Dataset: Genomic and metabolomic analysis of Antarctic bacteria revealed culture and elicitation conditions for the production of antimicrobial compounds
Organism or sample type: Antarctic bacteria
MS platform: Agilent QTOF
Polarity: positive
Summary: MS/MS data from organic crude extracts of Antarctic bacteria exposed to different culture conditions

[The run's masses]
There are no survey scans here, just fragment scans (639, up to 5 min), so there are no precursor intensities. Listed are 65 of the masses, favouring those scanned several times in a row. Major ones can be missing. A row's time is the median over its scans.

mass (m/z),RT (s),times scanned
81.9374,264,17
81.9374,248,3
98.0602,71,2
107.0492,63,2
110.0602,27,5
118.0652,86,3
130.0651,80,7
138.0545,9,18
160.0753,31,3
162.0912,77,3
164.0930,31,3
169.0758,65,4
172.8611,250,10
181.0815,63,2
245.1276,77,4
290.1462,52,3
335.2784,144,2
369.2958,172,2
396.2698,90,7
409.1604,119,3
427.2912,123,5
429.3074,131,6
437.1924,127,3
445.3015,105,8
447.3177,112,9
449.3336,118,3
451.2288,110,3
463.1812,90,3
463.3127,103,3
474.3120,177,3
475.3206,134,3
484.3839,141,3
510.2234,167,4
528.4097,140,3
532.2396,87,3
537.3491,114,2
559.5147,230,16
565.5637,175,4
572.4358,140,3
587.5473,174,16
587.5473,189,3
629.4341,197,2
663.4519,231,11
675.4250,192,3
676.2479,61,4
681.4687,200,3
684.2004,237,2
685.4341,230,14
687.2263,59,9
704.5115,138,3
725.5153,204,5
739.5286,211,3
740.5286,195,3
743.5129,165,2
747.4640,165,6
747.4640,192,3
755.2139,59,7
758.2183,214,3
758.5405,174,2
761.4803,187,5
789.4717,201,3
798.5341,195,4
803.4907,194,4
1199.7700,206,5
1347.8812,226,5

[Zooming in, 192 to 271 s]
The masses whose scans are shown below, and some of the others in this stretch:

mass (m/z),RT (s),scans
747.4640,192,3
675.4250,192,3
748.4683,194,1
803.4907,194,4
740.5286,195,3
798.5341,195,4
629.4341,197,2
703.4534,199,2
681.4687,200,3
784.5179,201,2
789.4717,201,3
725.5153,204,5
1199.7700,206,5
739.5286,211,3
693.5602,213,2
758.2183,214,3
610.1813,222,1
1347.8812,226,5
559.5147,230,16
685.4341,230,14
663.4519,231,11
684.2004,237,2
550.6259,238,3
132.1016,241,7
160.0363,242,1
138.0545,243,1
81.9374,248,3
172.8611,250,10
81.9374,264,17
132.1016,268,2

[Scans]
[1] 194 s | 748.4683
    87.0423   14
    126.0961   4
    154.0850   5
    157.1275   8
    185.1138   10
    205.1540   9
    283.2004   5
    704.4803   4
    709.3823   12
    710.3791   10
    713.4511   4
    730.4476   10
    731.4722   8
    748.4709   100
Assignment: Losses from the precursor: CO2 to 704.4803. Fragments with one fitting formula: 87.0423 C4H7O2+. No confident formula. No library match.

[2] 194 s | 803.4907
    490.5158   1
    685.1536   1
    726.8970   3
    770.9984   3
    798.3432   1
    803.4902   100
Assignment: Tentative composition C43H72NaO12+. Another ion of the same compound would help confirm this.

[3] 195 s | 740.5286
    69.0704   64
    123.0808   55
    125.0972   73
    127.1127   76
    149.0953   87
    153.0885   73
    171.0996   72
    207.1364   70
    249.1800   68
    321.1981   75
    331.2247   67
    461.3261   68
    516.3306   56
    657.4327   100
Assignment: Tentative composition C41H74NO10+. Confidence 0.58.
Peak assignments: 69.0704 = C5H9+; 123.0808 = C8H11O+; 125.0972 = C8H13O+; 127.1127 = C8H15O+; 149.0953 = C10H13O+; 171.0996 = C9H15O3+; 207.1364 = C13H19O2+; 331.2247 = C21H31O3+; 461.3261 = C28H45O5+

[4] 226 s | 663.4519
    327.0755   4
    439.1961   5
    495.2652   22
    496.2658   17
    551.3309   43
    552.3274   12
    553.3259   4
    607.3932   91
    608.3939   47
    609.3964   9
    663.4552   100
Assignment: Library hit: Tris(2,4-di-tert-butylphenyl)phosphate; C42H63O4P; [M+H]+; CC(C)(C)c1ccc(OP(=O)(Oc2ccc(C(C)(C)C)cc2C(C)(C)C)Oc2ccc(C(C)(C)C)cc2C(C)(C)C)c(C(C)(C)C)c1.
Peak assignments: 327.0755 = C18H16O4P+; 495.2652 = C30H40O4P+; 551.3309 = C34H48O4P+; 607.3932 = C38H56O4P+ loss of C4H8; 663.4552 = C42H64O4P+ (precursor)

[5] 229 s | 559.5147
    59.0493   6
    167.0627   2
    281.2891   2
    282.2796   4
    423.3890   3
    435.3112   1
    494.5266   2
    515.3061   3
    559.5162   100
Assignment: Likely formula C34H68N2O2 ([M+Na]+, ion C34H68N2NaO2+). Another ion of the same compound would help confirm this. Confidence 0.92.
Peak assignments: 59.0493 = C3H7O+; 282.2796 = C18H36NO+; 494.5266 = C33H68NO+ loss of CNNaO; 559.5162 = C34H68N2NaO2+ (precursor)

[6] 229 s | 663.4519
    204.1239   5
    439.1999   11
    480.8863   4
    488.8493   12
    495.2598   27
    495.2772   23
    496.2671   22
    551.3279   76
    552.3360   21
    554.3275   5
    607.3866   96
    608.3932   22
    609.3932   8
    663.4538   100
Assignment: [M+H]+ of C42H63O4P. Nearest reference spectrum Tris(2,4-di-tert-butylphenyl)phosphate, CC(C)(C)c1ccc(OP(=O)(Oc2ccc(C(C)(C)C)cc2C(C)(C)C)Oc2ccc(C(C)(C)C)cc2C(C)(C)C)c(C(C)(C)C)c1; the fit is partial, so an isomer is as likely.
Peak assignments: 439.1999 = C26H32O4P+; 551.3279 = C34H48O4P+; 607.3866 = C38H56O4P+ loss of C4H8; 663.4538 = C42H64O4P+ (precursor)

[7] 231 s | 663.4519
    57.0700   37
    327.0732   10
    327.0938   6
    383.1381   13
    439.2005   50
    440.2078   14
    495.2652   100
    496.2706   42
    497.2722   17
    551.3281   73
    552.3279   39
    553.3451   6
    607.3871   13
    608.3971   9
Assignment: Tentative: Tris(2,4-di-tert-butylphenyl)phosphate (C42H63O4P, [M+H]+), CC(C)(C)c1ccc(OP(=O)(Oc2ccc(C(C)(C)C)cc2C(C)(C)C)Oc2ccc(C(C)(C)C)cc2C(C)(C)C)c(C(C)(C)C)c1, or a close isomer.
Peak assignments: 383.1381 = C22H24O4P+; 439.2005 = C26H32O4P+; 495.2652 = C30H40O4P+; 551.3281 = C34H48O4P+; 607.3871 = C38H56O4P+ loss of C4H8

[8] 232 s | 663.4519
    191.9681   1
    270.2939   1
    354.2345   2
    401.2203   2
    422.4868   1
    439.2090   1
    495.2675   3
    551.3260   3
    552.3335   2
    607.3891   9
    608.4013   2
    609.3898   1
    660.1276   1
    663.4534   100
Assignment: Likely formula C42H63O4P ([M+H]+, ion C42H64O4P+). Confidence 0.98.
Peak assignments: 401.2203 = C24H34O3P+; 495.2675 = C30H40O4P+; 551.3260 = C34H48O4P+; 607.3891 = C38H56O4P+ loss of C4H8; 663.4534 = C42H64O4P+ (precursor)
Structure candidates for C42H63O4P [M+H]+, most likely first: Tris(2,4-di-tert-butylphenyl)phosphate, CC(C)(C)c1ccc(OP(=O)(Oc2ccc(C(C)(C)C)cc2C(C)(C)C)Oc2ccc(C(C)(C)C)cc2C(C)(C)C)c(C(C)(C)C)c1, p=0.36; tris(2,6-ditert-butylphenyl) phosphate, CC(C)(C)c1cccc(C(C)(C)C)c1OP(=O)(Oc1c(C(C)(C)C)cccc1C(C)(C)C)Oc1c(C(C)(C)C)cccc1C(C)(C)C, p=0.07; tris(2,5-ditert-butylphenyl) phosphate, CC(C)(C)c1ccc(C(C)(C)C)c(OP(=O)(Oc2cc(C(C)(C)C)ccc2C(C)(C)C)Oc2cc(C(C)(C)C)ccc2C(C)(C)C)c1, p=0.05; CC(C)(C)c1cc(OP(=O)(Oc2ccc(C(C)(C)C)cc2C(C)(C)C)Oc2ccc(C(C)(C)C)cc2C(C)(C)C)cc(C(C)(C)C)c1, p=0.04; other, p=0.48

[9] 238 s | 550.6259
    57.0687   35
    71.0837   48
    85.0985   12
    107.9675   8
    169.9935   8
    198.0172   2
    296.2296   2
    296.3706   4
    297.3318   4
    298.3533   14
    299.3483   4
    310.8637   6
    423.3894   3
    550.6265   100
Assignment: The ion is C38H80N+. Confidence 0.91. Likely class: Organonitrogen compounds.
Peak assignments: 57.0687 = C4H9+; 71.0837 = C5H11+; 550.6265 = C38H80N+ (precursor)

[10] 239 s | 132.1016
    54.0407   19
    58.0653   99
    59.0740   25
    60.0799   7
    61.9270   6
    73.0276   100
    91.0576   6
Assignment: The ion is C6H14NO2+. Confidence 1.00.
Peak assignments: 58.0653 = C3H8N+ loss of C3H6O2; 73.0276 = C3H5O2+ loss of C3H9N
Structure candidates for C6H13NO2 [M+H]+, most likely first: Beta-alanine betaine, C[N+](C)(C)CCC(=O)[O-], p=0.52; other, p=0.48

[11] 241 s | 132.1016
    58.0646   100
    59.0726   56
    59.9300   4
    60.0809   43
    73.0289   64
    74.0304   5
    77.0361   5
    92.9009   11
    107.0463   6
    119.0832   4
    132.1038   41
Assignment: The ion is C6H14NO2+. Confidence 1.00. Likely class: Organonitrogen compounds.
Peak assignments: 58.0646 = C3H8N+ loss of C3H6O2; 60.0809 = C3H10N+ loss of C3H4O2; 73.0289 = C3H5O2+ loss of C3H9N
Structure candidates for C6H13NO2 [M+H]+, most likely first: Beta-alanine betaine, C[N+](C)(C)CCC(=O)[O-], p=0.53; other, p=0.47

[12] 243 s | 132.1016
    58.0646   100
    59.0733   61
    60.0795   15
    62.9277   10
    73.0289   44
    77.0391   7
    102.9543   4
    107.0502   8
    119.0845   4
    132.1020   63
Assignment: The ion is C6H14NO2+. Confidence 1.00.
Peak assignments: 58.0646 = C3H8N+ loss of C3H6O2; 73.0289 = C3H5O2+ loss of C3H9N; 132.1020 = C6H14NO2+ (precursor)
Structure candidates for C6H13NO2 [M+H]+, most likely first: Beta-alanine betaine, C[N+](C)(C)CCC(=O)[O-], p=0.52; other, p=0.48

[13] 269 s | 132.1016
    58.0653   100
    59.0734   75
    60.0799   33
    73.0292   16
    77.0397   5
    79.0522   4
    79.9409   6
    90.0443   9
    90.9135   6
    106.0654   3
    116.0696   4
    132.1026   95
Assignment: The ion is C6H14NO2+. Confidence 1.00. Likely class: Organonitrogen compounds.
Peak assignments: 58.0653 = C3H8N+ loss of C3H6O2; 60.0799 = C3H10N+ loss of C3H4O2; 73.0292 = C3H5O2+ loss of C3H9N; 132.1026 = C6H14NO2+ (precursor)
Structure candidates for C6H13NO2 [M+H]+, most likely first: Beta-alanine betaine, C[N+](C)(C)CCC(=O)[O-], p=0.52; other, p=0.48

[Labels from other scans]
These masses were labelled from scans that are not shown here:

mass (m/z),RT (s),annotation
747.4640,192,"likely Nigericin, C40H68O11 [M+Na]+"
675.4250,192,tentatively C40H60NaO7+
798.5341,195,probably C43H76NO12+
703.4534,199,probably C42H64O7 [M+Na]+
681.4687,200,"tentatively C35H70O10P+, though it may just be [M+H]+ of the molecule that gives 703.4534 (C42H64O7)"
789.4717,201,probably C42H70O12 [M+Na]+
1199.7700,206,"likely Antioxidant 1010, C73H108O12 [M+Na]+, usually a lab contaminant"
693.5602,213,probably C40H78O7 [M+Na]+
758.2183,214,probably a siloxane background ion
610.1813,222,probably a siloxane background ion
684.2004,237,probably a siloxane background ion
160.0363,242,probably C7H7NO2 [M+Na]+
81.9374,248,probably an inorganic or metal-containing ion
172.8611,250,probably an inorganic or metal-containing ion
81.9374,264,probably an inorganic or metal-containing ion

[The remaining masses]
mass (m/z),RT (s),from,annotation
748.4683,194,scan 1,no label
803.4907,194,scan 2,tentatively C43H72NaO12+
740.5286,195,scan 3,tentatively C41H74NO10+
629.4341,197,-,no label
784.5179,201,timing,probably [M+NH4]+ of the molecule that gives 789.4717 (C42H70O12)
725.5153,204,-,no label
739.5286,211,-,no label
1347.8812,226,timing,"probably [2M+Na]+ of the molecule that gives 663.4519 (putatively Tris(2,4-di-tert-butylphenyl)phosphate), usually a lab contaminant"
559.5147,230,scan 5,probably C34H68N2O2 [M+Na]+
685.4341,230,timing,"probably [M+Na]+ of the molecule that gives 663.4519 (putatively Tris(2,4-di-tert-butylphenyl)phosphate), usually a lab contaminant"
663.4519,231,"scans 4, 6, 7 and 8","putatively Tris(2,4-di-tert-butylphenyl)phosphate, C42H63O4P [M+H]+, usually a lab contaminant"
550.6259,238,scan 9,C38H80N+
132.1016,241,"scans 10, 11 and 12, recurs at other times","C6H14NO2+ (perhaps background, or a peak's tail)"
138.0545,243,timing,probably [M+H]+ of the molecule that gives 160.0363 (C7H7NO2)
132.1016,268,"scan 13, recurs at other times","C6H14NO2+ (perhaps background, or a peak's tail)"

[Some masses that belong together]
- At 201 s, 2 masses probably come from one molecule, C42H70O12: 789.4717 [M+Na]+ and 784.5179 [M+NH4]+.
- At 231 s, 3 masses probably come from one molecule, putatively Tris(2,4-di-tert-butylphenyl)phosphate (C42H63O4P), usually a lab contaminant: 663.4519 [M+H]+, 685.4341 [M+Na]+ and 1347.8812 [2M+Na]+.
- At 242 s, 2 masses probably come from one molecule, C7H7NO2: 160.0363 [M+Na]+ and 138.0545 [M+H]+.